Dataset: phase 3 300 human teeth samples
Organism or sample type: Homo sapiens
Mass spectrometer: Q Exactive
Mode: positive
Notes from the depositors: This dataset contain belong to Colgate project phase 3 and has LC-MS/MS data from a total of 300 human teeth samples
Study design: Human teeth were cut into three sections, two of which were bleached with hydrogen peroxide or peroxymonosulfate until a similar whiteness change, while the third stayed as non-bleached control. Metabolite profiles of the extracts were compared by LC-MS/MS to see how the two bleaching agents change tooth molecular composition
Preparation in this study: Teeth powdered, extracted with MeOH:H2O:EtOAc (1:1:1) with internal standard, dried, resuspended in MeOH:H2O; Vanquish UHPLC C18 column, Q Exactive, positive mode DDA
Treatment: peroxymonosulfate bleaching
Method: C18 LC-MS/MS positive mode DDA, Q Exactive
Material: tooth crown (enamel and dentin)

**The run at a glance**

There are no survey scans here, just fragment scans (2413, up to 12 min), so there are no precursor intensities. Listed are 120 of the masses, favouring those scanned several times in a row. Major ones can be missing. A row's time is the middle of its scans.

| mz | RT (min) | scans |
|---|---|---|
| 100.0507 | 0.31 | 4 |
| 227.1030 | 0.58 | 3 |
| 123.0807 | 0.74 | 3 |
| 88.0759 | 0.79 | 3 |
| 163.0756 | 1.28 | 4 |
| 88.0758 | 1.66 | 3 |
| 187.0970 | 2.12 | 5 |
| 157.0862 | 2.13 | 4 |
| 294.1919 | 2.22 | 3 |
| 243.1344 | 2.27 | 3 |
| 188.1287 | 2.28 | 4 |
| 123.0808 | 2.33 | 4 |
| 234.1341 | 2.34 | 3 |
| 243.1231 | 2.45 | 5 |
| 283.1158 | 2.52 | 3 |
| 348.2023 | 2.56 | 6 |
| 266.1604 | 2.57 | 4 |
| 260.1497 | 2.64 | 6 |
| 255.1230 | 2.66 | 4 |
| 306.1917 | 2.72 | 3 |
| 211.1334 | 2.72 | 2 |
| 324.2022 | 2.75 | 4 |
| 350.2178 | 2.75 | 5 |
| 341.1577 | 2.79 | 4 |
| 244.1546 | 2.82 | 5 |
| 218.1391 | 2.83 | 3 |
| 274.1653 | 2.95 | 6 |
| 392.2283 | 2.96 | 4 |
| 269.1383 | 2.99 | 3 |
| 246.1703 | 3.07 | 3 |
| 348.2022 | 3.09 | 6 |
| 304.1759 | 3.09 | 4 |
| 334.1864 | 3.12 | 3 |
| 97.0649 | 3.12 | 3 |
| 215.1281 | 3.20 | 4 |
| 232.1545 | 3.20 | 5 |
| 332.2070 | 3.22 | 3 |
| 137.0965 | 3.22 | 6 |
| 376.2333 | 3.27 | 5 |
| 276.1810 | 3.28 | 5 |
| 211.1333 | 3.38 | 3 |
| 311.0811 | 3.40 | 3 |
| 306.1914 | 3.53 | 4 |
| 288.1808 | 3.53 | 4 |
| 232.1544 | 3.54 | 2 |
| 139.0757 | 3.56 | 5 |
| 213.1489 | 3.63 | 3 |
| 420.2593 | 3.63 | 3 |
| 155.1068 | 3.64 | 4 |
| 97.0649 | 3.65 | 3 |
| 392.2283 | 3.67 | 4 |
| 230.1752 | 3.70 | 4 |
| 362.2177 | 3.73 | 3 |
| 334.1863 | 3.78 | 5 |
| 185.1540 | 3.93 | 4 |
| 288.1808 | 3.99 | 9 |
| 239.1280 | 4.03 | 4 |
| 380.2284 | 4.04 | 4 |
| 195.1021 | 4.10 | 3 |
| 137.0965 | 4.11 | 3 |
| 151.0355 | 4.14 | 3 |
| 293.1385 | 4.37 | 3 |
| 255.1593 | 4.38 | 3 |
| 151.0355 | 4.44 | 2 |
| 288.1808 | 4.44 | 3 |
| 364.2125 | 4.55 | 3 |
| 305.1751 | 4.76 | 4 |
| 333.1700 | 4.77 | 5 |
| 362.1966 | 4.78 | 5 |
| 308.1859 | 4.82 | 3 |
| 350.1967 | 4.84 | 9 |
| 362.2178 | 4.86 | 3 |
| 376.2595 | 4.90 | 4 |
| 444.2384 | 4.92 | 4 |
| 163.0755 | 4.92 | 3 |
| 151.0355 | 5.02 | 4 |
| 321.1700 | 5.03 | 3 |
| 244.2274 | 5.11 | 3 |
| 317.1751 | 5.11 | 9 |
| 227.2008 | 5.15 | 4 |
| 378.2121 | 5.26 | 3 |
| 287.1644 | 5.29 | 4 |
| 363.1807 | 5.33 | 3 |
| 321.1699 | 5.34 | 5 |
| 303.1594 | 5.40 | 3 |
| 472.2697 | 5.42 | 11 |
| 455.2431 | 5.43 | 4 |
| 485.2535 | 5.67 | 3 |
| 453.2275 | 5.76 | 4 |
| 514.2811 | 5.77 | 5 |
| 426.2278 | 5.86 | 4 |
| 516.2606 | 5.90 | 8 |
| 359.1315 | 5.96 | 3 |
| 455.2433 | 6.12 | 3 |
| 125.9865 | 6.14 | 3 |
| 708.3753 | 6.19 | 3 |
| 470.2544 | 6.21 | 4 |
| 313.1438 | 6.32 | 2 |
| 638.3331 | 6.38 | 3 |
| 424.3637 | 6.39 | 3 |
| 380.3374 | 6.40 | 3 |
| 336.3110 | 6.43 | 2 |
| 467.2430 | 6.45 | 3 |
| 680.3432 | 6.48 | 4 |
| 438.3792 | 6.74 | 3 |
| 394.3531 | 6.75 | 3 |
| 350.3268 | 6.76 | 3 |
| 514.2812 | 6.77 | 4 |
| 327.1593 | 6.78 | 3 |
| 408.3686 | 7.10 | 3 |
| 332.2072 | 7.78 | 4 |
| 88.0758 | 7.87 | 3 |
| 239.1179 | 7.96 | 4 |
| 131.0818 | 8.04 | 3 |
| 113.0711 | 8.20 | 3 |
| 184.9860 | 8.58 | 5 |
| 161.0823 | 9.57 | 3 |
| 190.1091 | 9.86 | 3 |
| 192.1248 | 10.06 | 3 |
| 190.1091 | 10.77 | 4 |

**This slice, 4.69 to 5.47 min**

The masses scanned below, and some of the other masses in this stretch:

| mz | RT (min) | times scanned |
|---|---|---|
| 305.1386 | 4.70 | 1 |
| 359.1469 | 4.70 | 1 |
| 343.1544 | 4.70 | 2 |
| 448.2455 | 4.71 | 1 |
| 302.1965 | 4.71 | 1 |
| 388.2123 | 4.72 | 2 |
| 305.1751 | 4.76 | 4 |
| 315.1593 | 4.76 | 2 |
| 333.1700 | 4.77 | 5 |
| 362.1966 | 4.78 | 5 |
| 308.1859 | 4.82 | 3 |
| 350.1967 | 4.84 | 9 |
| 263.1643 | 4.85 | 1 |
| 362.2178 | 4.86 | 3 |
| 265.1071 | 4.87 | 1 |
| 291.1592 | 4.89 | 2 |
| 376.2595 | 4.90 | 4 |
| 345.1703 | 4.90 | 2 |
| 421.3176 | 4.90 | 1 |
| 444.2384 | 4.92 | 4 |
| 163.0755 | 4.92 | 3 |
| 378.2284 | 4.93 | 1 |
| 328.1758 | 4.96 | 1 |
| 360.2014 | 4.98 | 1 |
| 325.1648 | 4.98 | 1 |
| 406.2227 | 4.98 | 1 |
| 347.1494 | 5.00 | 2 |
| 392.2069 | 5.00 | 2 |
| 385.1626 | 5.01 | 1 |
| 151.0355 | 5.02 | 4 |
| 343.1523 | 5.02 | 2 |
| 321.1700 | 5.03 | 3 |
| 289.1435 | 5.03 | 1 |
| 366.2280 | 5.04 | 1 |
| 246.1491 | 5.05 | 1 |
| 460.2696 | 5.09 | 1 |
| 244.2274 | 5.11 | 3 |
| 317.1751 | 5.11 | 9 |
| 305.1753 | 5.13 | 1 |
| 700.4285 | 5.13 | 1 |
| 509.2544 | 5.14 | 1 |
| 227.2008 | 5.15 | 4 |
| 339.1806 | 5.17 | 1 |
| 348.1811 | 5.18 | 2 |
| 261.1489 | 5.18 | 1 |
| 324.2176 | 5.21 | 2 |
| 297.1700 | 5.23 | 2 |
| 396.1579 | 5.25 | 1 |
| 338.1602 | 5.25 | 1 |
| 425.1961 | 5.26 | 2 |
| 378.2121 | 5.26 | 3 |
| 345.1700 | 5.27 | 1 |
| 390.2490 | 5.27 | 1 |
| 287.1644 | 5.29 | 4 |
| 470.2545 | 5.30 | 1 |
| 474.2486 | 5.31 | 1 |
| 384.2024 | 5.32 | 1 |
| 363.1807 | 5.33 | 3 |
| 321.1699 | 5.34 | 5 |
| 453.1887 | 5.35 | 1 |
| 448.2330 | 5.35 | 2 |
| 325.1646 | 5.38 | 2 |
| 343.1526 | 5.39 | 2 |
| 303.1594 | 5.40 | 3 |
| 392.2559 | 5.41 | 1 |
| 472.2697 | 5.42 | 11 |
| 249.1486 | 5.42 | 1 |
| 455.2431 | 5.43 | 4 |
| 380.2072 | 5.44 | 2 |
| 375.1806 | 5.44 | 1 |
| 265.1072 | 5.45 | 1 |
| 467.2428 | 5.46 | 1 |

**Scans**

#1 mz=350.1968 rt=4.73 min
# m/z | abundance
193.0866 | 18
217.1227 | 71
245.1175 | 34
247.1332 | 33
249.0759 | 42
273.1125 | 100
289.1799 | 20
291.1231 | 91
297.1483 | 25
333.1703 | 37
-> C19H28NO5+; most likely C19H24O5 as [M+NH4]+. No structure assigned. Confidence 0.99.
Peaks:
193.0866 C11H13O3+ (C8H15NO2 lost)
217.1227 C14H17O2+ (C5H11NO3 lost)
245.1175 C15H17O3+ (C4H11NO2 lost)
247.1332 C15H19O3+ (C4H9NO2 lost)
249.0759 C13H13O5+ (C6H15N lost)
273.1125 C16H17O4+
289.1799 C18H25O3+ (CH3NO2 lost)
291.1231 C16H19O5+ (C3H9N lost)
297.1483 C19H21O3+ (2 H2O + NH3 lost)
333.1703 C19H25O5+ (NH3 lost)

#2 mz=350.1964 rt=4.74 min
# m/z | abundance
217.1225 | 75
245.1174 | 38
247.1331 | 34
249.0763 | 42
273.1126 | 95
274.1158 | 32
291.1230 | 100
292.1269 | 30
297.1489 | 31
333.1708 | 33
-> C19H28NO5+; most likely C19H24O5 as [M+NH4]+. No structure assigned. Confidence 0.99.
Peaks:
217.1225 C14H17O2+ (C5H11NO3 lost)
245.1174 C15H17O3+ (C4H11NO2 lost)
247.1331 C15H19O3+ (C4H9NO2 lost)
249.0763 C13H13O5+ (C6H15N lost)
273.1126 C16H17O4+
291.1230 C16H19O5+ (C3H9N lost)
297.1489 C19H21O3+ (2 H2O + NH3 lost)
333.1708 C19H25O5+ (NH3 lost)

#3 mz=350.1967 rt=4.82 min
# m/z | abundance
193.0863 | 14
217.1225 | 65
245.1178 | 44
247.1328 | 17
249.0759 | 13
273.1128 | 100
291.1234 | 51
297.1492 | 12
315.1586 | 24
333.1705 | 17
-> The ion is C19H28NO5+. Confidence 1.00.
Peaks:
193.0863 C11H13O3+ (C8H15NO2 lost)
217.1225 C14H17O2+ (C5H11NO3 lost)
245.1178 C15H17O3+ (C4H11NO2 lost)
247.1328 C15H19O3+ (C4H9NO2 lost)
249.0759 C13H13O5+ (C6H15N lost)
273.1128 C16H17O4+
291.1234 C16H19O5+ (C3H9N lost)
297.1492 C19H21O3+ (2 H2O + NH3 lost)
333.1705 C19H25O5+ (NH3 lost)

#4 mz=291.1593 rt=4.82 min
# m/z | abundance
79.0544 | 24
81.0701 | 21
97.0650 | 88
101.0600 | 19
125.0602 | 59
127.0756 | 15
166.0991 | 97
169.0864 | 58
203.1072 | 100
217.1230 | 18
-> C17H23O4+; most likely C17H22O4 as [M+H]+. No structure assigned. Confidence 0.90.
Peaks:
79.0544 C6H7+
81.0701 C6H9+
97.0650 C6H9O+ (C11H14O3 lost)
101.0600 C5H9O2+ (C12H14O2 lost)
125.0602 C7H9O2+ (C10H14O2 lost)
127.0756 C7H11O2+ (C10H12O2 lost)
166.0991 C10H14O2+•
169.0864 C9H13O3+ (C8H10O lost)
203.1072 C13H15O2+ (C4H8O2 lost)
217.1230 C14H17O2+ (C3H6O2 lost)

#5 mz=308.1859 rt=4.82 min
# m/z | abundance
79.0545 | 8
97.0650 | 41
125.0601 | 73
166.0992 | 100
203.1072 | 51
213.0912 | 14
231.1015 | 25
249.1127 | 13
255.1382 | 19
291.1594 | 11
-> Appears at about the same time as scan 4, and together they fit one molecule, C17H22O4, as [M+H]+ there and [M+NH4]+ here. The ion is then C17H26NO4+.
Peaks:
79.0545 C6H7+
97.0650 C6H9O+
125.0601 C7H9O2+ (C10H17NO2 lost)
166.0992 C10H14O2+•
203.1072 C13H15O2+ (C4H11NO2 lost)
213.0912 C14H13O2+
231.1015 C14H15O3+
249.1127 C14H17O4+ (C3H9N lost)
255.1382 C17H19O2+ (2 H2O + NH3 lost)
291.1594 C17H23O4+ (NH3 lost)

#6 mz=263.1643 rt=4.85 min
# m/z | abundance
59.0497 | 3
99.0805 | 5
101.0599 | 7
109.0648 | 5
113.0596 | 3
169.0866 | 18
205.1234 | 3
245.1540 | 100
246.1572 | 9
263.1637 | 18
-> The ion is C16H23O3+. Confidence 0.97.
Peaks:
99.0805 C6H11O+ (C10H12O2 lost)
101.0599 C5H9O2+ (C11H14O lost)
109.0648 C7H9O+ (C9H14O2 lost)
169.0866 C9H13O3+ (C7H10 lost)
245.1540 C16H21O2+ (H2O lost)
263.1637 precursor

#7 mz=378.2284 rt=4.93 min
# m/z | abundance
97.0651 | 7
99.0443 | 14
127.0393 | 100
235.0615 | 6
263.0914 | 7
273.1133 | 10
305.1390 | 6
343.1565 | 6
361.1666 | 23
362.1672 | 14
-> The ion is C21H32NO5+. Confidence 1.00.
Peaks:
97.0651 C6H9O+
99.0443 C5H7O2+
127.0393 C6H7O3+
235.0615 C12H11O5+ (C9H21N lost)
263.0914 C14H15O5+ (C7H17N lost)
305.1390 C17H21O5+ (C4H11N lost)

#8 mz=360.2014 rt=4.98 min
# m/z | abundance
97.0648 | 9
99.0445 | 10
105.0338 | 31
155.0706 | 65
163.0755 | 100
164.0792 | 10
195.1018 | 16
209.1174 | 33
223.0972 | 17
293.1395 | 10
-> Small ions: 155.0706 C8H11O3+, 99.0445 C5H7O2+, 97.0648 C6H9O+. Ranked ion formulas (unconfirmed): C17H30NO7+, score 0.35. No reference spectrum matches.

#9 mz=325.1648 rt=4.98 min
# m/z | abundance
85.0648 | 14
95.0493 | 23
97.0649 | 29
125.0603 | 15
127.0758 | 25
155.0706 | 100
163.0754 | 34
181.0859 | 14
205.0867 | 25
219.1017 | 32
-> Tentative composition C17H25O6+. Confidence 0.64.
Peaks:
85.0648 C5H9O+
95.0493 C6H7O+
97.0649 C6H9O+
125.0603 C7H9O2+
127.0758 C7H11O2+ (C10H14O4 lost)
155.0706 C8H11O3+ (C9H14O3 lost)
163.0754 C10H11O2+ (C7H14O4 lost)
181.0859 C10H13O3+ (C7H12O3 lost)
205.0867 C12H13O3+ (C5H12O3 lost)
219.1017 C13H15O3+ (C4H10O3 lost)

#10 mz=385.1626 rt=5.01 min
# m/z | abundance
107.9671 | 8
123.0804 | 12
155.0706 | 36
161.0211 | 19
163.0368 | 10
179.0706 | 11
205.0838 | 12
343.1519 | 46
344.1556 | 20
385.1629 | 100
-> The ion is C20H26NaO6+. Confidence 0.93.
Peaks:
155.0706 C8H11O3+
161.0211 C7H6NaO3+
163.0368 C7H8NaO3+
179.0706 C10H11O3+
205.0838 C10H14NaO3+ (C10H12O3 lost)
343.1519 C18H24NaO5+ (C2H2O lost)
385.1629 precursor

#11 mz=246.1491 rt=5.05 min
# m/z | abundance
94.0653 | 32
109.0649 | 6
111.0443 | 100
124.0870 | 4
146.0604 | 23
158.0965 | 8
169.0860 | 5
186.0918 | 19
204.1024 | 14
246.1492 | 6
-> The ion is C15H20NO2+. Confidence 1.00.
Peaks:
94.0653 C6H8N+ (C9H12O2 lost)
109.0649 C7H9O+ (C8H11NO lost)
111.0443 C6H7O2+ (C9H13N lost)
146.0604 C9H8NO+ (C6H12O lost)
158.0965 C11H12N+ (C4H8O2 lost)
186.0918 C12H12NO+ (C3H8O lost)
204.1024 C12H14NO2+ (C3H6 lost)
246.1492 precursor

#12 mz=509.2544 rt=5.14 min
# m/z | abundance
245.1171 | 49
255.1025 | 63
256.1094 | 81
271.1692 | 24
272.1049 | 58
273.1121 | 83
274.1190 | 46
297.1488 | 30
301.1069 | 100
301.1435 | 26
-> Tentative composition C30H37O7+. Confidence 0.57.
Peaks:
245.1171 C15H17O3+
255.1025 C16H15O3+
256.1094 C16H16O3+•
271.1692 C18H23O2+
272.1049 C16H16O4+•
273.1121 C16H17O4+
297.1488 C19H21O3+
301.1069 C17H17O5+
301.1435 C18H21O4+

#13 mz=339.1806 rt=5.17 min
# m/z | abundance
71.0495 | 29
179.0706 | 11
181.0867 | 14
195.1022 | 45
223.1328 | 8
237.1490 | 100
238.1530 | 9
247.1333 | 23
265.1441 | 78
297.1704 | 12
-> Tentative composition C18H27O6+. Confidence 0.90.
Peaks:
71.0495 C4H7O+
179.0706 C10H11O3+ (C8H16O3 lost)
181.0867 C10H13O3+ (C8H14O3 lost)
195.1022 C11H15O3+ (C7H12O3 lost)
223.1328 C13H19O3+ (C5H8O3 lost)
237.1490 C14H21O3+ (C4H6O3 lost)
247.1333 C15H19O3+ (C3H8O3 lost)
265.1441 C15H21O4+ (C3H6O2 lost)
297.1704 C16H25O5+ (C2H2O lost)

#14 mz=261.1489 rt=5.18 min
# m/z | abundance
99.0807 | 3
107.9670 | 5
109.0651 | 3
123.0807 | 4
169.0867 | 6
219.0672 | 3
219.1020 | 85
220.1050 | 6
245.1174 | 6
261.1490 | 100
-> The ion is C16H21O3+. Confidence 0.99.
Peaks:
169.0867 C9H13O3+ (C7H8 lost)
219.1020 C13H15O3+ (C3H6 lost)
245.1174 C15H17O3+ (CH4 lost)
261.1490 precursor

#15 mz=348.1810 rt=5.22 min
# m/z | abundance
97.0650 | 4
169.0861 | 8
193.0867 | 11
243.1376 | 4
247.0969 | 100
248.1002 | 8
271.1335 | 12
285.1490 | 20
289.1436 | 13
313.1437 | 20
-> C19H26NO5+; most likely C19H22O5 as [M+NH4]+. No structure assigned. Confidence 0.98.
Peaks:
169.0861 C9H13O3+ (C10H13NO2 lost)
193.0867 C11H13O3+ (C8H13NO2 lost)
243.1376 C16H19O2+ (C3H7NO3 lost)
247.0969 C14H15O4+ (C5H11NO lost)
271.1335 C17H19O3+ (C2H7NO2 lost)
285.1490 C18H21O3+ (CH5NO2 lost)
289.1436 C17H21O4+ (C2H5NO lost)
313.1437 C19H21O4+ (H2O + NH3 lost)

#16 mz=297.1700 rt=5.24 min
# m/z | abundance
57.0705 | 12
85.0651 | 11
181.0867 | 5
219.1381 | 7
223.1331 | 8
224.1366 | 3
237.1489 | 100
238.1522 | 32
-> C16H25O5+; most likely C16H24O5 as [M+H]+. No structure assigned. Confidence 0.92.
Peaks:
57.0705 C4H9+
85.0651 C5H9O+
181.0867 C10H13O3+ (C6H12O2 lost)
219.1381 C14H19O2+ (C2H6O3 lost)
223.1331 C13H19O3+ (C3H6O2 lost)
237.1489 C14H21O3+ (C2H4O2 lost)

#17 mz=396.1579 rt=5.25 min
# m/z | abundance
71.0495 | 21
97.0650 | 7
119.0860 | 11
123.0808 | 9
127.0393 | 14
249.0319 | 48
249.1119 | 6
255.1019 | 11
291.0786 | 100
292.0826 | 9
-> C20H27ClNO5+; most likely C20H23ClO5 as [M+NH4]+. No structure assigned. Confidence 0.92.
Peaks:
71.0495 C4H7O+
97.0650 C6H9O+
119.0860 C9H11+
127.0393 C6H7O3+
249.0319 C13H10ClO3+ (C7H17NO2 lost)
249.1119 C14H17O4+ (C6H10ClNO lost)
255.1019 C13H18ClNO2+•
291.0786 C16H16ClO3+ (C4H11NO2 lost)

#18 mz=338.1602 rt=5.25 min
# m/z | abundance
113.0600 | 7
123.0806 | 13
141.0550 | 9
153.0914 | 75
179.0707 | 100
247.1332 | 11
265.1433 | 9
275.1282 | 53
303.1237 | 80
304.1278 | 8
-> C17H24NO6+; most likely C17H20O6 as [M+NH4]+. No structure assigned. Confidence 0.97.
Peaks:
113.0600 C6H9O2+
141.0550 C7H9O3+ (C10H15NO3 lost)
153.0914 C9H13O2+ (C8H11NO4 lost)
179.0707 C10H11O3+ (C7H13NO3 lost)
247.1332 C15H19O3+ (C2H5NO3 lost)
265.1433 C15H21O4+ (C2H3NO2 lost)
275.1282 C16H19O4+ (CH5NO2 lost)
303.1237 C17H19O5+ (H2O + NH3 lost)

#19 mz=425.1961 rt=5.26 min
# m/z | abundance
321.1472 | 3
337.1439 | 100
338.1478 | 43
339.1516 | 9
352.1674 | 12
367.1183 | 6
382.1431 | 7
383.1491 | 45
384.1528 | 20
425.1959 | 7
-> Tentative composition C25H29O6+. Confidence 0.62.
Peaks:
337.1439 C21H21O4+ (C4H8O2 lost)
352.1674 C22H24O4+•
367.1183 C21H19O6+ (C4H10 lost)
383.1491 C22H23O6+ (C3H6 lost)
425.1959 precursor

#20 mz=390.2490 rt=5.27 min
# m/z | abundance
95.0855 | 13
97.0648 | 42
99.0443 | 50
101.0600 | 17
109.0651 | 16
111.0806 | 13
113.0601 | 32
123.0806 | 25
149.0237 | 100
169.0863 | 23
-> Tentative composition C19H36NO7+. Confidence 0.81.
Peaks:
95.0855 C7H11+
97.0648 C6H9O+
99.0443 C5H7O2+
101.0600 C5H9O2+
109.0651 C7H9O+
111.0806 C7H11O+
113.0601 C6H9O2+
149.0237 C8H5O3+
169.0863 C9H13O3+

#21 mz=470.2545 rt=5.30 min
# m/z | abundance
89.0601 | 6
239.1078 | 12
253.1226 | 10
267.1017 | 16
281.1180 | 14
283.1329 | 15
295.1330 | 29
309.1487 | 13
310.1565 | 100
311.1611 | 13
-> Ranked ion formulas (unconfirmed): C27H36NO6+, score 0.84. Under C27H36NO6+: peaks explained: 309.1487 C20H21O3+, 295.1330 C19H19O3+, 283.1329 C18H19O3+, 281.1180 C18H17O3+, 267.1017 C17H15O3+, 253.1226 C17H17O2+, 239.1078 C16H15O2+. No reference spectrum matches.

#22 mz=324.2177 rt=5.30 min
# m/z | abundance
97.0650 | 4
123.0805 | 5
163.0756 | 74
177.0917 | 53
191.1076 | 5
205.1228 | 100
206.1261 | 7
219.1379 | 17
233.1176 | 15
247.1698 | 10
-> C18H30NO4+; most likely C18H26O4 as [M+NH4]+. No structure assigned. Confidence 0.94.
Peaks:
97.0650 C6H9O+
163.0756 C10H11O2+ (C8H19NO2 lost)
177.0917 C11H13O2+ (C7H17NO2 lost)
191.1076 C12H15O2+ (C6H15NO2 lost)
205.1228 C13H17O2+ (C5H13NO2 lost)
219.1379 C14H19O2+ (C4H11NO2 lost)
247.1698 C16H23O2+ (C2H7NO2 lost)

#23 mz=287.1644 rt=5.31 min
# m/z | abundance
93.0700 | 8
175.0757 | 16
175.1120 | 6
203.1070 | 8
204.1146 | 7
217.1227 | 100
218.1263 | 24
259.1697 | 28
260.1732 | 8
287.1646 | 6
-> The ion is C18H23O3+. Confidence 0.99.
Peaks:
93.0700 C7H9+ (C11H14O3 lost)
175.0757 C11H11O2+ (C7H12O lost)
175.1120 C12H15O+ (C6H8O2 lost)
203.1070 C13H15O2+ (C5H8O lost)
217.1227 C14H17O2+ (C4H6O lost)
259.1697 C17H23O2+ (CO lost)
287.1646 precursor

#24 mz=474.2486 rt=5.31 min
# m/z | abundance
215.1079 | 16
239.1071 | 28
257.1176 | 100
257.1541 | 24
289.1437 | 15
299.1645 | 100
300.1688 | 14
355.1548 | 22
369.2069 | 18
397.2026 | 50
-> Tentative composition C26H36NO7+. Confidence 0.50.
Peaks:
215.1079 C14H15O2+
239.1071 C16H15O2+
257.1176 C16H17O3+
257.1541 C17H21O2+
289.1437 C17H21O4+ (C9H15NO3 lost)
299.1645 C19H23O3+ (C7H13NO4 lost)
355.1548 C21H23O5+ (C5H13NO2 lost)
369.2069 C23H29O4+ (C3H7NO3 lost)
397.2026 C24H29O5+ (C2H7NO2 lost)

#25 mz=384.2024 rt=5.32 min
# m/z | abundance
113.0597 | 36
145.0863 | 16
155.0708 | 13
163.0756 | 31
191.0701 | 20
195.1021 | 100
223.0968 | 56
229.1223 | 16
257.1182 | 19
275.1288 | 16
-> C19H30NO7+; most likely C19H26O7 as [M+NH4]+. No structure assigned. Confidence 0.95.
Peaks:
113.0597 C6H9O2+
145.0863 C7H13O3+
155.0708 C8H11O3+
163.0756 C10H11O2+
191.0701 C11H11O3+ (C8H19NO4 lost)
195.1021 C11H15O3+ (C8H15NO4 lost)
223.0968 C12H15O4+ (C7H15NO3 lost)
257.1182 C16H17O3+
275.1288 C16H19O4+

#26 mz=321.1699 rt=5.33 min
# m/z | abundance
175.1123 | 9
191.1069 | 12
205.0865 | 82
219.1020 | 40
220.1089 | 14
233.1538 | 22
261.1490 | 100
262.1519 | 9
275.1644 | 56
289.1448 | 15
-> C18H25O5+; most likely C18H24O5 as [M+H]+. No structure assigned. Confidence 0.90.
Peaks:
175.1123 C12H15O+ (C6H10O4 lost)
191.1069 C12H15O2+ (C6H10O3 lost)
205.0865 C12H13O3+ (C6H12O2 lost)
219.1020 C13H15O3+ (C5H10O2 lost)
220.1089 C13H16O3+•
233.1538 C15H21O2+ (C3H4O3 lost)
261.1490 C16H21O3+ (C2H4O2 lost)
275.1644 C17H23O3+ (CH2O2 lost)
289.1448 C17H21O4+ (CH4O lost)

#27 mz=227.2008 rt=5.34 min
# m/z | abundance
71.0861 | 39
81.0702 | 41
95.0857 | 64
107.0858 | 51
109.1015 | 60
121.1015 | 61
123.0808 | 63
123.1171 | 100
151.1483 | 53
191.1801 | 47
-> C14H27O2+; most likely C14H26O2 as [M+H]+. No structure assigned. Confidence 0.93.
Peaks:
71.0861 C5H11+ (C9H16O2 lost)
81.0702 C6H9+ (C8H18O2 lost)
95.0857 C7H11+ (C7H16O2 lost)
107.0858 C8H11+
109.1015 C8H13+ (C6H14O2 lost)
121.1015 C9H13+
123.1171 C9H15+ (C5H12O2 lost)
151.1483 C11H19+ (C3H8O2 lost)
191.1801 C14H23+ (2 H2O lost)

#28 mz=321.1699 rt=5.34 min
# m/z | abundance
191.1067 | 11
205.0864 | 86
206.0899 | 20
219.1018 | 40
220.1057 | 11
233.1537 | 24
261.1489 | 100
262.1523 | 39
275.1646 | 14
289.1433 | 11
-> C18H25O5+; most likely C18H24O5 as [M+H]+. No structure assigned. Confidence 0.91.
Peaks:
191.1067 C12H15O2+ (C6H10O3 lost)
205.0864 C12H13O3+ (C6H12O2 lost)
219.1018 C13H15O3+ (C5H10O2 lost)
233.1537 C15H21O2+ (C3H4O3 lost)
261.1489 C16H21O3+ (C2H4O2 lost)
275.1646 C17H23O3+ (CH2O2 lost)
289.1433 C17H21O4+ (CH4O lost)

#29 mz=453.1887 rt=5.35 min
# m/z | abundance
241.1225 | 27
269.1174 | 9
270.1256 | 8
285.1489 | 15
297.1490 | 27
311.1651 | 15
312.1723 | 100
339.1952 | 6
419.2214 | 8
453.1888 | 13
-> Ranked ion formulas (unconfirmed): C24H30NaO7+, score 0.25; C22H33N2O4S2+, score 0.13. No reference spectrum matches.

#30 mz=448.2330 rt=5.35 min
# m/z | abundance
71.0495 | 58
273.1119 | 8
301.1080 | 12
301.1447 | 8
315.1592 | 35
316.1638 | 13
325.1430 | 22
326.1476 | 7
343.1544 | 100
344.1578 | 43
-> Tentative composition C24H34NO7+. Confidence 0.65.
Peaks:
71.0495 C4H7O+
273.1119 C16H17O4+ (C8H17NO3 lost)
301.1080 C17H17O5+ (C7H17NO2 lost)
301.1447 C18H21O4+ (C6H13NO3 lost)
315.1592 C19H23O4+ (C5H11NO3 lost)
343.1544 C20H23O5+ (C4H11NO2 lost)

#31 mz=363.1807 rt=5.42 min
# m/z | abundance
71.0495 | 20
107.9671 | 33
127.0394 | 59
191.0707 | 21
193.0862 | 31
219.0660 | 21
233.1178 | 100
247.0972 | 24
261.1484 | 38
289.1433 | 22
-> C20H27O6+; most likely C20H26O6 as [M+H]+. No structure assigned. Confidence 0.91.
Peaks:
71.0495 C4H7O+
127.0394 C6H7O3+
191.0707 C11H11O3+ (C9H16O3 lost)
193.0862 C11H13O3+ (C9H14O3 lost)
219.0660 C12H11O4+ (C8H16O2 lost)
233.1178 C14H17O3+ (C6H10O3 lost)
247.0972 C14H15O4+ (C6H12O2 lost)
261.1484 C16H21O3+ (C4H6O3 lost)
289.1433 C17H21O4+ (C3H6O2 lost)

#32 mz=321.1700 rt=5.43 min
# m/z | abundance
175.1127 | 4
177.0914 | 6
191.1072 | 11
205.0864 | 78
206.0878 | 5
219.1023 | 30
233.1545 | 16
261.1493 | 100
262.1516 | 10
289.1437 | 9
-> C18H25O5+; most likely C18H24O5 as [M+H]+. No structure assigned. Confidence 0.91.
Peaks:
177.0914 C11H13O2+ (C7H12O3 lost)
191.1072 C12H15O2+ (C6H10O3 lost)
205.0864 C12H13O3+ (C6H12O2 lost)
219.1023 C13H15O3+ (C5H10O2 lost)
233.1545 C15H21O2+ (C3H4O3 lost)
261.1493 C16H21O3+ (C2H4O2 lost)
289.1437 C17H21O4+ (CH4O lost)

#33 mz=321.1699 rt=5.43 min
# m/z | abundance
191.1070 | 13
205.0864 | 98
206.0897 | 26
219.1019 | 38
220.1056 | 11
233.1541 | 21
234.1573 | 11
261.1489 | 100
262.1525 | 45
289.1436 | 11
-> C18H25O5+; most likely C18H24O5 as [M+H]+. No structure assigned. Confidence 0.90.
Peaks:
191.1070 C12H15O2+ (C6H10O3 lost)
205.0864 C12H13O3+ (C6H12O2 lost)
219.1019 C13H15O3+ (C5H10O2 lost)
233.1541 C15H21O2+ (C3H4O3 lost)
261.1489 C16H21O3+ (C2H4O2 lost)
289.1436 C17H21O4+ (CH4O lost)

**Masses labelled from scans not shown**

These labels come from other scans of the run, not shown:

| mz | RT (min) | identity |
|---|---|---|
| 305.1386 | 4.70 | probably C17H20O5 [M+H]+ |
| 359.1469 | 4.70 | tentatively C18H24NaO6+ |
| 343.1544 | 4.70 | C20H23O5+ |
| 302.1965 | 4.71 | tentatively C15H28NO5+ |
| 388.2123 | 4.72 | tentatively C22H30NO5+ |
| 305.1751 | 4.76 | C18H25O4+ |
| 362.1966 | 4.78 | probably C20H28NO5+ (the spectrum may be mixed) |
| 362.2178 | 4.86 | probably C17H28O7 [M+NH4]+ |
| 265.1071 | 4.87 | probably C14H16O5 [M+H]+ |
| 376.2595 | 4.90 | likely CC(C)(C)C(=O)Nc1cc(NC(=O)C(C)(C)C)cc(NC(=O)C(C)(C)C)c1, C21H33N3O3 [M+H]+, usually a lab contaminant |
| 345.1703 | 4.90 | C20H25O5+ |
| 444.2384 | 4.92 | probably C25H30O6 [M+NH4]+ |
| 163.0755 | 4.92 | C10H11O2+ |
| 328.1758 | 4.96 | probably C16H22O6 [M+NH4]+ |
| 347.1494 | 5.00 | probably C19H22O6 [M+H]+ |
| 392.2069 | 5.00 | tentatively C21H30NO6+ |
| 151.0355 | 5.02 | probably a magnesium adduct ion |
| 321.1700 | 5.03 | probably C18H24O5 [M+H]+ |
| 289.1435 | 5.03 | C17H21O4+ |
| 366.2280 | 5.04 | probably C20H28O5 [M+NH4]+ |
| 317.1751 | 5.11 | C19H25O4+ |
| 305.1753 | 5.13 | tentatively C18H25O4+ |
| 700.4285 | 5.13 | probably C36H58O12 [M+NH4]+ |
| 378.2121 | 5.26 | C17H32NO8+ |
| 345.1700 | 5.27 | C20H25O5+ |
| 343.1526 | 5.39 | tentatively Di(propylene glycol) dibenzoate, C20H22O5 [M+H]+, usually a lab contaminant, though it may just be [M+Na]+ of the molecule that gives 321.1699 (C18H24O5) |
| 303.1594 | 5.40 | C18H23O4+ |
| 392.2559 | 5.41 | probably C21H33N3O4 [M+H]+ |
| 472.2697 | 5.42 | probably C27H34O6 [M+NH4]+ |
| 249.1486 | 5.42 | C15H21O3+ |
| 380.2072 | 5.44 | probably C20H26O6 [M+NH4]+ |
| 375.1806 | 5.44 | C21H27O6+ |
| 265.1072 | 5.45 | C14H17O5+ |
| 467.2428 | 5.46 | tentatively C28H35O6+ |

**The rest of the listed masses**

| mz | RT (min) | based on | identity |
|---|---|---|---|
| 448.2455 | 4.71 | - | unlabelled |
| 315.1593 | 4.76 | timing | probably [M+H-H2O]+ of the molecule that gives 350.1967 (C19H24O5) |
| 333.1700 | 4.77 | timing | probably [M+H]+ of the molecule that gives 350.1967 (C19H24O5) |
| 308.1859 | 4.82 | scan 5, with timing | probably [M+NH4]+ of the molecule that gives 291.1592 (C17H22O4) |
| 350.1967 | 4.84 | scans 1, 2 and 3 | probably C19H24O5 [M+NH4]+ |
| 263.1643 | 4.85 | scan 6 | C16H23O3+ |
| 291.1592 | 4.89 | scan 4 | probably C17H22O4 [M+H]+ |
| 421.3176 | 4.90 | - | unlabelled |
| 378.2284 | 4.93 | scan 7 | C21H32NO5+ |
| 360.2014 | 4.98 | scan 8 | unlabelled |
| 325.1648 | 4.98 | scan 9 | tentatively C17H25O6+ |
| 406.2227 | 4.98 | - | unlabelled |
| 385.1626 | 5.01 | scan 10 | C20H26NaO6+ |
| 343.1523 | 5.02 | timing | probably [M+Na]+ of the molecule that gives 321.1700 (C18H24O5) |
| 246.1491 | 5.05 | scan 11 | C15H20NO2+ |
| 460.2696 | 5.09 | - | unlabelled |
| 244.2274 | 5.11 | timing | probably [M+NH4]+ of the molecule that gives 227.2008 (C14H26O2) |
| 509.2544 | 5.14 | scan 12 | tentatively C30H37O7+ |
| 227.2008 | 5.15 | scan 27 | probably C14H26O2 [M+H]+ |
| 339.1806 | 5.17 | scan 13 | tentatively C18H27O6+ |
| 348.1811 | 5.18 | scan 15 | probably C19H22O5 [M+NH4]+ |
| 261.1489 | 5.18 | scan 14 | C16H21O3+ |
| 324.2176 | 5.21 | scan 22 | probably C18H26O4 [M+NH4]+ |
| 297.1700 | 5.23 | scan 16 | probably C16H24O5 [M+H]+ |
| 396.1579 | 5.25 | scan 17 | probably C20H23ClO5 [M+NH4]+ |
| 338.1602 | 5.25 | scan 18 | probably C17H20O6 [M+NH4]+ |
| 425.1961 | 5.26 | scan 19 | tentatively C25H29O6+ |
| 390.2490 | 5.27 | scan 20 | tentatively C19H36NO7+ |
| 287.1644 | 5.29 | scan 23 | C18H23O3+ |
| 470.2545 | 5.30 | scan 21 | unlabelled |
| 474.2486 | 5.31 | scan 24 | tentatively C26H36NO7+ |
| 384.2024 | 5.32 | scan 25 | probably C19H26O7 [M+NH4]+ |
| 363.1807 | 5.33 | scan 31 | probably C20H26O6 [M+H]+ |
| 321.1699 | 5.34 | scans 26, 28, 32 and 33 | probably C18H24O5 [M+H]+ |
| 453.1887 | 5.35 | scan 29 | unlabelled |
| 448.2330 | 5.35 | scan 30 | tentatively C24H34NO7+ |
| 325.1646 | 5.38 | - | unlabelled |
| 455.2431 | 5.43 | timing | probably [M+H]+ of the molecule that gives 472.2697 (C27H34O6) |

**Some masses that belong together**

- At 4.84 min, 3 masses probably come from one molecule, C19H24O5: 350.1967 [M+NH4]+, 333.1700 [M+H]+ and 315.1593 [M+H-H2O]+.
- At 4.89 min, 2 masses probably come from one molecule, C17H22O4: 291.1592 [M+H]+ and 308.1859 [M+NH4]+.
- At 5.03 min, 2 masses probably come from one molecule, C18H24O5: 321.1700 [M+H]+ and 343.1523 [M+Na]+.
- At 5.15 min, 2 masses probably come from one molecule, C14H26O2: 227.2008 [M+H]+ and 244.2274 [M+NH4]+.
- At 5.42 min, 2 masses probably come from one molecule, C27H34O6: 472.2697 [M+NH4]+ and 455.2431 [M+H]+.